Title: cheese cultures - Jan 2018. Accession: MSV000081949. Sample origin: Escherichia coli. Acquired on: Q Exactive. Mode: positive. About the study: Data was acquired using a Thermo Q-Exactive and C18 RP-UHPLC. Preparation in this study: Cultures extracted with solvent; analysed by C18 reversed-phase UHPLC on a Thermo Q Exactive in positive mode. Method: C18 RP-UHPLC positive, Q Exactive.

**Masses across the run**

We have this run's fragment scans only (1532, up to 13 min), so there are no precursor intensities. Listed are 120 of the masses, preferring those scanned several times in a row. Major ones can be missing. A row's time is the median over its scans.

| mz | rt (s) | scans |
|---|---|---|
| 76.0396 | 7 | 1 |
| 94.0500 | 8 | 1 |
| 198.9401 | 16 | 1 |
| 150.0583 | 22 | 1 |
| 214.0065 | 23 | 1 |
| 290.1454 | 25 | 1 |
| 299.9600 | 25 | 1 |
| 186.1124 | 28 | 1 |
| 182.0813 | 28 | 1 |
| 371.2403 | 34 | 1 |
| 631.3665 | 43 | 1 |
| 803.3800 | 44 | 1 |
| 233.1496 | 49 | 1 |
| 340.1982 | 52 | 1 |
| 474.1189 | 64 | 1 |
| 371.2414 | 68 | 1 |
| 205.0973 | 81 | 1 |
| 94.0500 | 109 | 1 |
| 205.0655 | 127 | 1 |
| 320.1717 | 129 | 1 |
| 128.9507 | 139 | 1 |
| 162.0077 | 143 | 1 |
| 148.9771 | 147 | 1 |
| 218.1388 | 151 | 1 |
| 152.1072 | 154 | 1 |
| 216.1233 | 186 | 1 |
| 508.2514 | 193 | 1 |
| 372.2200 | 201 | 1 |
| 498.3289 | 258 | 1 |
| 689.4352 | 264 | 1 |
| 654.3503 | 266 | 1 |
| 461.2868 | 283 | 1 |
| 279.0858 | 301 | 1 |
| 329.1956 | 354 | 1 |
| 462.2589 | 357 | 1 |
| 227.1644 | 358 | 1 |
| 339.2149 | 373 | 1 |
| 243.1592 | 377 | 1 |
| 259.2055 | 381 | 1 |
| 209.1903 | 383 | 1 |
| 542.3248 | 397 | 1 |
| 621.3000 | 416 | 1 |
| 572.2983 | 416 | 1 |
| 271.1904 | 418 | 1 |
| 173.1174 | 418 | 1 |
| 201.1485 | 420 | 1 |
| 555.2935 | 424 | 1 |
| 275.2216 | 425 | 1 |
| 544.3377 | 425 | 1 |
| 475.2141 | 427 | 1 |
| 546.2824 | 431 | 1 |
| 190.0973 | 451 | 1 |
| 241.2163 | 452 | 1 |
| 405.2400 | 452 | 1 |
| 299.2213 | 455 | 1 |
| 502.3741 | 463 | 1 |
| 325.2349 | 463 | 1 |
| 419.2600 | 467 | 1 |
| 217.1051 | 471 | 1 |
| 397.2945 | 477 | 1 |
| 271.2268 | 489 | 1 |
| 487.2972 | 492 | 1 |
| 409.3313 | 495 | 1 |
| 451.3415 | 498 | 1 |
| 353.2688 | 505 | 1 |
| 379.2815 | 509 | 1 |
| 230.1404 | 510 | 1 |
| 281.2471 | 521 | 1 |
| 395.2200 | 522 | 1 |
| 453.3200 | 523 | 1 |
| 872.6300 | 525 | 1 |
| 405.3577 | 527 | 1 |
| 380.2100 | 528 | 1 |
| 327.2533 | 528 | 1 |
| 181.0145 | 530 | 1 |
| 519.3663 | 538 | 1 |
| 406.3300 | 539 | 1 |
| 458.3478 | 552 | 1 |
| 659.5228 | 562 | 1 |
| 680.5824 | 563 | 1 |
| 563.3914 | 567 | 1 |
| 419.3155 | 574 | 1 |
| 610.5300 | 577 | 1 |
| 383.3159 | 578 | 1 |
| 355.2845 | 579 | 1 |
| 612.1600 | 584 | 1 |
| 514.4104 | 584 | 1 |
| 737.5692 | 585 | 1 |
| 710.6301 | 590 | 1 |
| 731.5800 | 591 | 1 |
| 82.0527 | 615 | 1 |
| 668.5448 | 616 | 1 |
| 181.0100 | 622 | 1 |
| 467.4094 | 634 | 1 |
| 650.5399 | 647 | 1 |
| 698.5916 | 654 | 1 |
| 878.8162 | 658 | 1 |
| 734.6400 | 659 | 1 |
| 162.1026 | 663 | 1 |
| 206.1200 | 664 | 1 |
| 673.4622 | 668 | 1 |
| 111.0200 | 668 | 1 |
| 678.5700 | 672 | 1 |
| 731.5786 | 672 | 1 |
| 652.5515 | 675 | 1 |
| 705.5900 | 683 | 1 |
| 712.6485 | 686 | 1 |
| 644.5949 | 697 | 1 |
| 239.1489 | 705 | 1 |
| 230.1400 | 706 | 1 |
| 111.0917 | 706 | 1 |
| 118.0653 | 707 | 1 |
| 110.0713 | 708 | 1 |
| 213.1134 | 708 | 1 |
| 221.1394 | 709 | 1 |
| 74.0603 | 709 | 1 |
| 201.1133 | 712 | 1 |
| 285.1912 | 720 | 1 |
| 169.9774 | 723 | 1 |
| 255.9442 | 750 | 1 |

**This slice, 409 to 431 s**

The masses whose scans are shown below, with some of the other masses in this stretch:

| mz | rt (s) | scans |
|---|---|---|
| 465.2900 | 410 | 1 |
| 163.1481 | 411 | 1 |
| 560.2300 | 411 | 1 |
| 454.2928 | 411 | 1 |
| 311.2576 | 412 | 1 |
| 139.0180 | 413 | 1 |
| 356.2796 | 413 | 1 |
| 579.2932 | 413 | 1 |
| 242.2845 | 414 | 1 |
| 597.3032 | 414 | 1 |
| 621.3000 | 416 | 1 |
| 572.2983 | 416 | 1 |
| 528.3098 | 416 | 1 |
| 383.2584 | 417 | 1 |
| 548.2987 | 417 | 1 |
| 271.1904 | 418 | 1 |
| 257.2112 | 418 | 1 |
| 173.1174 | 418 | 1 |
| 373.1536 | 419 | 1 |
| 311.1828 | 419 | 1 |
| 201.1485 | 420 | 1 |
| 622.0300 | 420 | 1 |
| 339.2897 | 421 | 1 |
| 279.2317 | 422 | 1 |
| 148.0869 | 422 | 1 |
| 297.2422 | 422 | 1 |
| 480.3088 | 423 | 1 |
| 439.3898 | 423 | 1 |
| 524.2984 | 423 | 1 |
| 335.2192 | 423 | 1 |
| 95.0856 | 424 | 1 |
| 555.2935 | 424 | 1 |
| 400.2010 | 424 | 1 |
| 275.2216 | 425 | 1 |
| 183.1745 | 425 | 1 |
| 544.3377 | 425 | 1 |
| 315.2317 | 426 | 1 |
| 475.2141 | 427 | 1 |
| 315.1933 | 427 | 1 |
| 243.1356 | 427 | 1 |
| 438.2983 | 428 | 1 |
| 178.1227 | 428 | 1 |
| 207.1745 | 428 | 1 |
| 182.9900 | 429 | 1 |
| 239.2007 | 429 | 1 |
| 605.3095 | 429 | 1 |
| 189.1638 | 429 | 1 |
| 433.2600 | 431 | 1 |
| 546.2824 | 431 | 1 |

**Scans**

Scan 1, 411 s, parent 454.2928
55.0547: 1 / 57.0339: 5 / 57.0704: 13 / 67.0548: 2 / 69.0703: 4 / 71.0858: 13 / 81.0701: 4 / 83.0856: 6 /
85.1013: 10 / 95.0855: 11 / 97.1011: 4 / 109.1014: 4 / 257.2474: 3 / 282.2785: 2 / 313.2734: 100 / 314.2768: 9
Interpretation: Fragments are those of a lysophosphatidylethanolamine. Mass fits LPE 16:0, C21H44NO7P, as [M+H]+.
Peak formulas, by exact mass:
- 313.2734: C19H37O3+ (loss of C2H8NO4P)
- 97.1011: C7H13+
- 95.0855: C7H11+
- 85.1013: C6H13+
- 83.0856: C6H11+
- 81.0701: C6H9+
- 71.0858: C5H11+
- 57.0704: C4H9+
- 57.0339: C3H5O+

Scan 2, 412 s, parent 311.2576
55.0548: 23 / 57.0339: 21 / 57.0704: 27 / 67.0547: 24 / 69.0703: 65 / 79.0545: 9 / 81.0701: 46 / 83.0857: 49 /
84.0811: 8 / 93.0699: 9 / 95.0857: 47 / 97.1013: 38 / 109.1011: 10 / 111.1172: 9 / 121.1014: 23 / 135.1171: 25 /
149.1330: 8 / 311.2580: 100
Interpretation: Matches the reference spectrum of MG 16:1: C19H36O4, ion [M+H-H2O]+. Belongs to monoacylglycerol.
Peak formulas, by exact mass:
- 311.2580: precursor
- 149.1330: C11H17+ (loss of C8H18O3)
- 135.1171: C10H15+ (loss of C9H20O3)
- 121.1014: C9H13+ (loss of C10H22O3)
- 111.1172: C8H15+
- 109.1011: C8H13+
- 97.1013: C7H13+
- 95.0857: C7H11+
- 93.0699: C7H9+
- 83.0857: C6H11+
- 81.0701: C6H9+
- 79.0545: C6H7+
- 69.0703: C5H9+
- 67.0547: C5H7+
- 57.0704: C4H9+
- 57.0339: C3H5O+
- 55.0548: C4H7+

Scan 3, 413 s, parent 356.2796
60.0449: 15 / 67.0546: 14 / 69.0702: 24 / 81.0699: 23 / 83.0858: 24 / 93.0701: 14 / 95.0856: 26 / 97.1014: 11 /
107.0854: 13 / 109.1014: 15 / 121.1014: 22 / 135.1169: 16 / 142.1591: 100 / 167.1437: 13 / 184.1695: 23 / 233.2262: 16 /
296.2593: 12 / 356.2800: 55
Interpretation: Likely formula C20H37NO4 ([M+H]+, ion C20H38NO4+).
Peak formulas, by exact mass:
- 356.2800: precursor
- 296.2593: C18H34NO2+ (loss of C2H4O2)
- 233.2262: C17H29+ (loss of C3H9NO4)
- 184.1695: C11H22NO+ (loss of C9H16O3)
- 167.1437: C11H19O+ (loss of C9H19NO3)
- 142.1591: C9H20N+
- 135.1169: C10H15+
- 121.1014: C9H13+
- 109.1014: C8H13+
- 107.0854: C8H11+
- 97.1014: C7H13+
- 95.0856: C7H11+
- 93.0701: C7H9+
- 83.0858: C6H11+
- 81.0699: C6H9+
- 69.0702: C5H9+
- 67.0546: C5H7+
- 60.0449: C2H6NO+

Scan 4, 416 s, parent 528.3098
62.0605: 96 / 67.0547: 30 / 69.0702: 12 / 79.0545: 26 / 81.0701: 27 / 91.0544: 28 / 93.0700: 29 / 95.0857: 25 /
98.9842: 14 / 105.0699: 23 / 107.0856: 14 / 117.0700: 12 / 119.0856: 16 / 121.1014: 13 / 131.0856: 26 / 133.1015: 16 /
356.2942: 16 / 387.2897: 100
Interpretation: Level 3: LPE 22:5 | C27H46NO7P | [M+H]+.
Peak formulas, by exact mass:
- 387.2897: C25H39O3+ (loss of C2H8NO4P)
- 356.2942: C24H38NO+ (loss of C3H9O6P)
- 133.1015: C10H13+
- 131.0856: C10H11+
- 121.1014: C9H13+
- 119.0856: C9H11+
- 117.0700: C9H9+
- 107.0856: C8H11+
- 105.0699: C8H9+
- 98.9842: H4O4P+
- 95.0857: C7H11+
- 93.0700: C7H9+
- 91.0544: C7H7+
- 81.0701: C6H9+
- 79.0545: C6H7+
- 69.0702: C5H9+
- 67.0547: C5H7+
- 62.0605: C2H8NO+

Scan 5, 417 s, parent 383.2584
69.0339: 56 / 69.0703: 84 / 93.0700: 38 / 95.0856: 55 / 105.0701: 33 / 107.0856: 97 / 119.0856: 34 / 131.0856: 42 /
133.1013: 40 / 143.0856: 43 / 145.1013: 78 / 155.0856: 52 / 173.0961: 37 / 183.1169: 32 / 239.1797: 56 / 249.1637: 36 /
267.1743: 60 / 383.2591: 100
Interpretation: The ion is C25H35O3+.
Peak formulas, by exact mass:
- 383.2591: precursor
- 267.1743: C19H23O+ (loss of C6H12O2)
- 249.1637: C19H21+ (loss of C6H14O3)
- 239.1797: C18H23+ (loss of C7H12O3)
- 183.1169: C14H15+
- 173.0961: C12H13O+
- 155.0856: C12H11+
- 145.1013: C11H13+
- 143.0856: C11H11+
- 133.1013: C10H13+
- 131.0856: C10H11+
- 119.0856: C9H11+
- 107.0856: C8H11+
- 105.0701: C8H9+
- 95.0856: C7H11+
- 93.0700: C7H9+
- 69.0703: C5H9+
- 69.0339: C4H5O+

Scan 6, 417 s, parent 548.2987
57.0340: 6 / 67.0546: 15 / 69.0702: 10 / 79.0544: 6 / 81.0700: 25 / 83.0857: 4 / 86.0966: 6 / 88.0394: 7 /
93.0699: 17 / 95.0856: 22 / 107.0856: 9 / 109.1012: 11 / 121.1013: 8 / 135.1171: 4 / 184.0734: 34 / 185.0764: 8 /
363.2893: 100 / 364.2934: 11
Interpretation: Lipid LPS 20:3 (C26H46NO9P, [M+H]+); chains and positions are not fixed.
Peak formulas, by exact mass:
- 363.2893: C23H39O3+ (loss of C3H8NO6P)
- 184.0734: C5H15NO4P+
- 121.1013: C9H13+
- 109.1012: C8H13+
- 107.0856: C8H11+
- 95.0856: C7H11+
- 93.0699: C7H9+
- 88.0394: C3H6NO2+
- 86.0966: C5H12N+
- 81.0700: C6H9+
- 79.0544: C6H7+
- 69.0702: C5H9+
- 67.0546: C5H7+
- 57.0340: C3H5O+

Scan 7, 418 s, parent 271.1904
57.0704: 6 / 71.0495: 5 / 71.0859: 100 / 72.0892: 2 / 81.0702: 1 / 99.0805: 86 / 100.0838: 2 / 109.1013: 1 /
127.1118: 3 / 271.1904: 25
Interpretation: The ion is C15H27O4+.
Peak formulas, by exact mass:
- 271.1904: precursor
- 99.0805: C6H11O+ (loss of C9H16O3)
- 71.0859: C5H11+
- 71.0495: C4H7O+
- 57.0704: C4H9+
Candidates, with the chance of each:
- 2,3-dihexanoyl-glycerol, CCCCCC(=O)OCC(CO)OC(=O)CCCCC as [M+H-H2O]+ 12%
- 3-hexanoyloxyprop-2-enyl hexanoate, CCCCCC(=O)OC=CCOC(=O)CCCCC as [M+H]+ 9%
- none of these 79%

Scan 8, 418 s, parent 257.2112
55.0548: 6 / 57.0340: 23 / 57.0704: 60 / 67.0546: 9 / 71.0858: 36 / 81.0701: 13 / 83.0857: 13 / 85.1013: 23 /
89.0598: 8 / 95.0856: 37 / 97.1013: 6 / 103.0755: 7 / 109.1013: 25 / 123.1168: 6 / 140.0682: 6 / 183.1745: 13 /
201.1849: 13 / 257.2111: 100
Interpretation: MG 12:0, C15H30O4, [M+H-H2O]+ (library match).
Peak formulas, by exact mass:
- 257.2111: precursor
- 201.1849: C12H25O2+ (loss of C3H4O)
- 183.1745: C12H23O+ (loss of C3H6O2)
- 123.1168: C9H15+ (loss of C6H14O3)
- 109.1013: C8H13+ (loss of C7H16O3)
- 103.0755: C5H11O2+ (loss of C10H18O)
- 97.1013: C7H13+ (loss of C8H16O3)
- 95.0856: C7H11+ (loss of C8H18O3)
- 85.1013: C6H13+ (loss of C9H16O3)
- 83.0857: C6H11+ (loss of C9H18O3)
- 81.0701: C6H9+ (loss of C9H20O3)
- 71.0858: C5H11+ (loss of C10H18O3)
- 67.0546: C5H7+ (loss of C10H22O3)
- 57.0704: C4H9+
- 57.0340: C3H5O+
- 55.0548: C4H7+

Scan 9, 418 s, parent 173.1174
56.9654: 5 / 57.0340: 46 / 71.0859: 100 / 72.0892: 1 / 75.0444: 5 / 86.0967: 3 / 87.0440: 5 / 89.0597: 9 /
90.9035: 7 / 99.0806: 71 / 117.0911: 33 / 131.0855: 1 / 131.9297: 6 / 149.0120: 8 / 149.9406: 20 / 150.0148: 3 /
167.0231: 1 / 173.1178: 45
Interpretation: The ion is C9H17O3+.
Peak formulas, by exact mass:
- 173.1178: precursor
- 117.0911: C6H13O2+ (loss of C3H4O)
- 99.0806: C6H11O+ (loss of C3H6O2)
- 89.0597: C4H9O2+ (loss of C5H8O)
- 87.0440: C4H7O2+ (loss of C5H10O)
- 75.0444: C3H7O2+ (loss of C6H10O)
- 71.0859: C5H11+ (loss of C4H6O3)
- 57.0340: C3H5O+ (loss of C6H12O2)
Candidates, with the chance of each:
- [(2R)-2,3-dihydroxypropyl] hexanoate, CCCCCC(=O)OCC(O)CO as [M+H-H2O]+ 28%
- oxiran-2-ylmethyl hexanoate, CCCCCC(=O)OCC1CO1 as [M+H]+ 7%
- none of these 65%

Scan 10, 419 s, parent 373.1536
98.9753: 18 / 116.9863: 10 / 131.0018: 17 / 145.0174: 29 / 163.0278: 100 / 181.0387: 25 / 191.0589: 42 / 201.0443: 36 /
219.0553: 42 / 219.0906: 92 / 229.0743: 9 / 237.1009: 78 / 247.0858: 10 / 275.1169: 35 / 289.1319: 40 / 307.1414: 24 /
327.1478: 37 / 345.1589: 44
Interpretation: Reads as metal adduct ion.

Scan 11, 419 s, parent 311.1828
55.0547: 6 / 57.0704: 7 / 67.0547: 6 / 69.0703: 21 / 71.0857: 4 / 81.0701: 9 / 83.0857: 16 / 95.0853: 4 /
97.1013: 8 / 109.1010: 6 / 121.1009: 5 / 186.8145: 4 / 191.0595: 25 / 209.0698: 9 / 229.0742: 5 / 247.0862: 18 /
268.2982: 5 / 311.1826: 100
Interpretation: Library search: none. No formula scored well. Fragments with one fitting formula: 121.1009 C9H13+, 109.1010 C8H13+, 97.1013 C7H13+, 95.0853 C7H11+, 83.0857 C6H11+, 81.0701 C6H9+, 71.0857 C5H11+, 69.0703 C5H9+, 67.0547 C5H7+, 57.0704 C4H9+, 55.0547 C4H7+.

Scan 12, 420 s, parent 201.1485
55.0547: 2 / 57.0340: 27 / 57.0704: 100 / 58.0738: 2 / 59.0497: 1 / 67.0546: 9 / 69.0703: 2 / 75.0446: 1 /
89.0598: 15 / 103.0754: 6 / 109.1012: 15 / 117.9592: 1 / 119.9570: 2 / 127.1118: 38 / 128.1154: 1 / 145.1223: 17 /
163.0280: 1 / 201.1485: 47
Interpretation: The ion is C11H21O3+.
Peak formulas, by exact mass:
- 201.1485: precursor
- 145.1223: C8H17O2+ (loss of C3H4O)
- 127.1118: C8H15O+ (loss of C3H6O2)
- 109.1012: C8H13+ (loss of C3H8O3)
- 103.0754: C5H11O2+ (loss of C6H10O)
- 67.0546: C5H7+ (loss of C6H14O3)
- 57.0704: C4H9+ (loss of C7H12O3)
- 57.0340: C3H5O+ (loss of C8H16O2)

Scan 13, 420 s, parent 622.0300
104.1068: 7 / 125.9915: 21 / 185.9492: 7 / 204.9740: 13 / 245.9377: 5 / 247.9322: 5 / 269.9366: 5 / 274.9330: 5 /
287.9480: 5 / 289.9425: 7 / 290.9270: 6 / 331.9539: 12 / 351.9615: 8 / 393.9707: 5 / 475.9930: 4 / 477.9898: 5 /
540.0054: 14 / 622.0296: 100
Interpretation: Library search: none. No formula scored well. Fragments with one fitting formula: 104.1068 C5H14NO+. Often a marker: 104.1068 (choline); isomers are possible.

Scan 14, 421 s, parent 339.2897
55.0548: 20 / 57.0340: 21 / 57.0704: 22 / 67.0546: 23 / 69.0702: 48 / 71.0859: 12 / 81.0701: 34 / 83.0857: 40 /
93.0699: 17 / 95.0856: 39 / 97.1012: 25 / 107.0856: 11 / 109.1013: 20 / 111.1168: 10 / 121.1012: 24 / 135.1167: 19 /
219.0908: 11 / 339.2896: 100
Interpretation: The ion is C21H39O3+. Likely class: Glycerolipids. Possibly formed in the source.
Peak formulas, by exact mass:
- 339.2896: precursor
- 135.1167: C10H15+
- 121.1012: C9H13+
- 111.1168: C8H15+
- 109.1013: C8H13+
- 107.0856: C8H11+
- 97.1012: C7H13+
- 95.0856: C7H11+
- 93.0699: C7H9+
- 83.0857: C6H11+
- 81.0701: C6H9+
- 71.0859: C5H11+
- 69.0702: C5H9+
- 67.0546: C5H7+
- 57.0704: C4H9+
- 57.0340: C3H5O+
- 55.0548: C4H7+

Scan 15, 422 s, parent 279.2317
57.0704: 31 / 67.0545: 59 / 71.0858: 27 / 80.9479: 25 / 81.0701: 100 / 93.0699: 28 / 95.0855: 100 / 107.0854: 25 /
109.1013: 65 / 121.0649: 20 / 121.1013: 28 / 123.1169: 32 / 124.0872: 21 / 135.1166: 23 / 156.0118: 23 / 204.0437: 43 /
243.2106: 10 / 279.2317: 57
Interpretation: The ion is C18H31O2+.
Peak formulas, by exact mass:
- 279.2317: precursor
- 243.2106: C18H27+ (loss of 2 H2O)
- 135.1166: C10H15+ (loss of C8H16O2)
- 123.1169: C9H15+ (loss of C9H16O2)
- 121.1013: C9H13+ (loss of C9H18O2)
- 121.0649: C8H9O+ (loss of C10H22O)
- 109.1013: C8H13+ (loss of C10H18O2)
- 107.0854: C8H11+ (loss of C10H20O2)
- 95.0855: C7H11+ (loss of C11H20O2)
- 93.0699: C7H9+ (loss of C11H22O2)
- 81.0701: C6H9+ (loss of C12H22O2)
- 71.0858: C5H11+
- 67.0545: C5H7+
- 57.0704: C4H9+

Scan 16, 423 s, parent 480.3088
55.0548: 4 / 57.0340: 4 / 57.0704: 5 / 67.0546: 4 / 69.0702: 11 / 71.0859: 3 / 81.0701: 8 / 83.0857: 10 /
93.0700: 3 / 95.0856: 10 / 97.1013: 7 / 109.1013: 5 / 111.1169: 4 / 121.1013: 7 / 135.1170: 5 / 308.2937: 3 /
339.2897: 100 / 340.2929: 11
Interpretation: Fragments are those of a lysophosphatidylethanolamine. Mass fits LPE 18:1, C23H46NO7P, as [M+H]+.
Peak formulas, by exact mass:
- 339.2897: C21H39O3+ (loss of C2H8NO4P)
- 135.1170: C10H15+
- 121.1013: C9H13+
- 109.1013: C8H13+
- 97.1013: C7H13+
- 95.0856: C7H11+
- 83.0857: C6H11+
- 81.0701: C6H9+
- 69.0702: C5H9+
- 67.0546: C5H7+
- 57.0704: C4H9+
- 57.0340: C3H5O+

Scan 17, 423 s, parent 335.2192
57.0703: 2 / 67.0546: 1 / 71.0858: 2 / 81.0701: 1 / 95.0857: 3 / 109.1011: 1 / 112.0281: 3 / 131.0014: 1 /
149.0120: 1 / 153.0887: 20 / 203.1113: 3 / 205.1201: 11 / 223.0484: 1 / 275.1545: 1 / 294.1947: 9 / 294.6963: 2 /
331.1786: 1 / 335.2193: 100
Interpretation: Likely formula C18H32O4 ([M+Na]+, ion C18H32NaO4+).
Peak formulas, by exact mass:
- 335.2193: precursor
- 205.1201: C11H18NaO2+ (loss of C7H14O2)
- 153.0887: C7H14NaO2+ (loss of C11H18O2)
- 109.1011: C8H13+
- 95.0857: C7H11+
- 81.0701: C6H9+
- 71.0858: C5H11+
- 67.0546: C5H7+
- 57.0703: C4H9+
Candidates for C18H32O4 [M+Na]+, with the chance of each:
- CCCCCCC(=O)OCC=CCOC(=O)CCCCCC (in silico) 7%
- CCCCCCC(=O)OOC(=O)C1CC(C)CCC1C(C)C 4%
- 11-heptanoyloxyundec-9-enoic acid, CCCCCCC(=O)OCC=CCCCCCCCC(=O)O 4%
- CCCCCCC(=O)OOC(=O)C1(C(C)C)CCC(C)CC1 3%
- none of these 82%

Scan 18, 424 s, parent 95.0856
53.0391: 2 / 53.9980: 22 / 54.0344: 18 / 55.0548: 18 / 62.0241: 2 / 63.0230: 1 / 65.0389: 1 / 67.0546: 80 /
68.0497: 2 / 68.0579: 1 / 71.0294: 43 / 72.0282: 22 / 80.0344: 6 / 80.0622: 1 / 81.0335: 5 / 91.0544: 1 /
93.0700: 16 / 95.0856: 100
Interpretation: Best ion formula, uncertain: C7H11+.

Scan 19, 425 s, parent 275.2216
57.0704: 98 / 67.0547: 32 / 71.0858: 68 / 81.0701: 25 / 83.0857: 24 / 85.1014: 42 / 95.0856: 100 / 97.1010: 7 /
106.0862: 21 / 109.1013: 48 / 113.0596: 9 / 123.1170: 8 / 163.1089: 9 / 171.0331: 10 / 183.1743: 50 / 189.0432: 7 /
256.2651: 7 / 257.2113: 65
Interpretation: Lipid MG 12:0 (C15H30O4, [M+H]+); chains and positions are not fixed.
Peak formulas, by exact mass:
- 257.2113: C15H29O3+ (loss of H2O)
- 183.1743: C12H23O+ (loss of C3H8O3)
- 123.1170: C9H15+
- 113.0596: C6H9O2+
- 109.1013: C8H13+
- 97.1010: C7H13+ (loss of C8H18O4)
- 95.0856: C7H11+
- 85.1014: C6H13+ (loss of C9H18O4)
- 83.0857: C6H11+ (loss of C9H20O4)
- 81.0701: C6H9+
- 71.0858: C5H11+
- 67.0547: C5H7+
- 57.0704: C4H9+

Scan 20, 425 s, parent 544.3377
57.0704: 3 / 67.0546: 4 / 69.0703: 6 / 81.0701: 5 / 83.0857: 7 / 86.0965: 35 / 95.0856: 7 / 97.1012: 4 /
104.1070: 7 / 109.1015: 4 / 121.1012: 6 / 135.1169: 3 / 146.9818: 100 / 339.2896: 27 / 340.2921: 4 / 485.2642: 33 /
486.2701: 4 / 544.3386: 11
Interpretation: Lipid LPC 18:1 (C26H52NO7P, [M+Na]+); chains and positions are not fixed.
Peak formulas, by exact mass:
- 544.3386: precursor
- 485.2642: C23H43NaO7P+ (loss of C3H9N)
- 339.2896: C21H39O3+
- 146.9818: C2H5NaO4P+
- 121.1012: C9H13+
- 109.1015: C8H13+
- 104.1070: C5H14NO+
- 97.1012: C7H13+
- 95.0856: C7H11+
- 86.0965: C5H12N+
- 83.0857: C6H11+
- 81.0701: C6H9+
- 69.0703: C5H9+

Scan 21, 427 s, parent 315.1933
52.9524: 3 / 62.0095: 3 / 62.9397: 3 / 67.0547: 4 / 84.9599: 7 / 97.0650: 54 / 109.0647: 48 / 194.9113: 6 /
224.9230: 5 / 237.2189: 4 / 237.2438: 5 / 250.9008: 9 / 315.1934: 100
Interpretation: The ion is C18H28NaO3+. This ion alone may not settle the call.
Peak formulas, by exact mass:
- 315.1934: precursor
- 109.0647: C7H9O+
- 97.0650: C6H9O+
- 67.0547: C5H7+

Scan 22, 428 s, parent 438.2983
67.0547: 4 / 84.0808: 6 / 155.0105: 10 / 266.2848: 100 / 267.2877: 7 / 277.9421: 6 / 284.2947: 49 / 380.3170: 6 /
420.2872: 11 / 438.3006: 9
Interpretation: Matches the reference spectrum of LPE O-16:1: C21H44NO6P, ion [M+H]+.
Peak formulas, by exact mass:
- 438.3006: precursor
- 420.2872: C21H43NO5P+ (loss of H2O)
- 284.2947: C18H38NO+ (loss of C3H7O5P)
- 266.2848: C18H36N+ (loss of C3H9O6P)
- 155.0105: C3H8O5P+
- 84.0808: C5H10N+

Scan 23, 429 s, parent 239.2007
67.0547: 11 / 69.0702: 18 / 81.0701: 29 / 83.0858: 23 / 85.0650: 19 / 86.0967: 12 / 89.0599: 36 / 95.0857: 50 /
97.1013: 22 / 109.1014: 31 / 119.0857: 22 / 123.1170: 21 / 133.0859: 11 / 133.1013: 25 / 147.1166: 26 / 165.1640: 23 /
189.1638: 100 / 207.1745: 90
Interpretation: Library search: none. No formula scored well. Mass differences fit CH4O to 207.1745. Fragments with one fitting formula: 165.1640 C12H21+, 123.1170 C9H15+, 109.1014 C8H13+, 97.1013 C7H13+, 95.0857 C7H11+, 89.0599 C4H9O2+, 85.0650 C5H9O+, 83.0858 C6H11+, 81.0701 C6H9+, 69.0702 C5H9+, 67.0547 C5H7+. Often a marker: 89.0599 (polyethylene glycol unit); isomers are possible.

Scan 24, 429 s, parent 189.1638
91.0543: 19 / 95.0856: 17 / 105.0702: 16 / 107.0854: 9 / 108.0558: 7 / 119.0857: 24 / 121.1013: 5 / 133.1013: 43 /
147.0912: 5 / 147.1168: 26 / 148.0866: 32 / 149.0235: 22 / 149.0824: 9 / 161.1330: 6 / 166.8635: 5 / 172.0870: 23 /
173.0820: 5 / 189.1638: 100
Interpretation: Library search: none. No formula scored well. Mass differences fit C2H4 to 161.1330, C3H6 to 147.1168, C4H8 to 133.1013, C5H8 to 121.1013. Fragments with one fitting formula: 161.1330 C12H17+, 147.1168 C11H15+, 133.1013 C10H13+, 121.1013 C9H13+, 119.0857 C9H11+, 107.0854 C8H11+, 105.0702 C8H9+, 95.0856 C7H11+, 91.0543 C7H7+. Often a marker: 91.0543 (benzyl or tropylium); isomers are possible.

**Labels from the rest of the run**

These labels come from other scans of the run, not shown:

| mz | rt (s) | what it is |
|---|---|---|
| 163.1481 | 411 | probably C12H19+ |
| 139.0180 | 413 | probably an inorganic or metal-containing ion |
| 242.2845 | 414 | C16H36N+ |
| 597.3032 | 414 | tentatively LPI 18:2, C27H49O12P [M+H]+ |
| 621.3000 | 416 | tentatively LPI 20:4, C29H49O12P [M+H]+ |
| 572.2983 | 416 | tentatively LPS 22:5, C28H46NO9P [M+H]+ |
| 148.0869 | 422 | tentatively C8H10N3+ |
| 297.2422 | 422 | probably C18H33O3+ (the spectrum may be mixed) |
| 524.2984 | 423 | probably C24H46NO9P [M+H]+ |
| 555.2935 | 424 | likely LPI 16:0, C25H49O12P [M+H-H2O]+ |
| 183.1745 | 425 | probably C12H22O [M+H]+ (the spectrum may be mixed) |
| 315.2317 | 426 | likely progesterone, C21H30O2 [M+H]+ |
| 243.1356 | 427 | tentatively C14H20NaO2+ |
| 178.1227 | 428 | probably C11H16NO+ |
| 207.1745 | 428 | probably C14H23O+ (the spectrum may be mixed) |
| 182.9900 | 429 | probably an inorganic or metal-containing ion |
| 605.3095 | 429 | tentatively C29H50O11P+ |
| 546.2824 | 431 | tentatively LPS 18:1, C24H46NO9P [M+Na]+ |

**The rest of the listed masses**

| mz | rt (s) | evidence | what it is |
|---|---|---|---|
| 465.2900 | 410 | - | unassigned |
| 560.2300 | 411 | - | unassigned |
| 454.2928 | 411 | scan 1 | LPE 16:0, C21H44NO7P [M+H]+ |
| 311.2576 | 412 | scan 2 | putatively MG 16:1, C19H36O4 [M+H-H2O]+ |
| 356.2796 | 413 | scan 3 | probably C20H37NO4 [M+H]+ |
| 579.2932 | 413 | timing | probably [M+H-H2O]+ of the molecule that gives 597.3032 (tentatively LPI 18:2) |
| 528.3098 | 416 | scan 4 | LPE 22:5, C27H46NO7P [M+H]+ |
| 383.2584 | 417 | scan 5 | C25H35O3+ |
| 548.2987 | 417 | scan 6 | LPS 20:3, C26H46NO9P [M+H]+ |
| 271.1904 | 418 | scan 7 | C15H27O4+ |
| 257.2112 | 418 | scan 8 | putatively MG 12:0, C15H30O4 [M+H-H2O]+ |
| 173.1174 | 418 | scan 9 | C9H17O3+ |
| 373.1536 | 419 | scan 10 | probably a metal adduct ion |
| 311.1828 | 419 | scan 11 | unassigned |
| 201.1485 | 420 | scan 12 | C11H21O3+ |
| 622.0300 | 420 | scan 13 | unassigned |
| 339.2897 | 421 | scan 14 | C21H39O3+ |
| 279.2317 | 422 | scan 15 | C18H31O2+ |
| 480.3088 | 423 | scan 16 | LPE 18:1, C23H46NO7P [M+H]+ |
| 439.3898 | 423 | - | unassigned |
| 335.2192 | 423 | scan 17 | probably C18H32O4 [M+Na]+ |
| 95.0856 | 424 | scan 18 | tentatively C7H11+ |
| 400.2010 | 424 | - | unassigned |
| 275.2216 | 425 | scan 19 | MG 12:0, C15H30O4 [M+H]+ |
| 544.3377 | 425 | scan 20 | LPC 18:1, C26H52NO7P [M+Na]+ |
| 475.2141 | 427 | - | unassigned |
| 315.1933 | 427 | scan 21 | probably C18H28NaO3+ |
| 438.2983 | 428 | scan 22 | putatively LPE O-16:1, C21H44NO6P [M+H]+ |
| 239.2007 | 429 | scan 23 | unassigned |
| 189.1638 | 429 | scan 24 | unassigned |
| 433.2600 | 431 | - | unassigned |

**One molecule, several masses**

- At 414 s, 2 masses probably come from one molecule, tentatively LPI 18:2 (C27H49O12P): 597.3032 [M+H]+ and 579.2932 [M+H-H2O]+.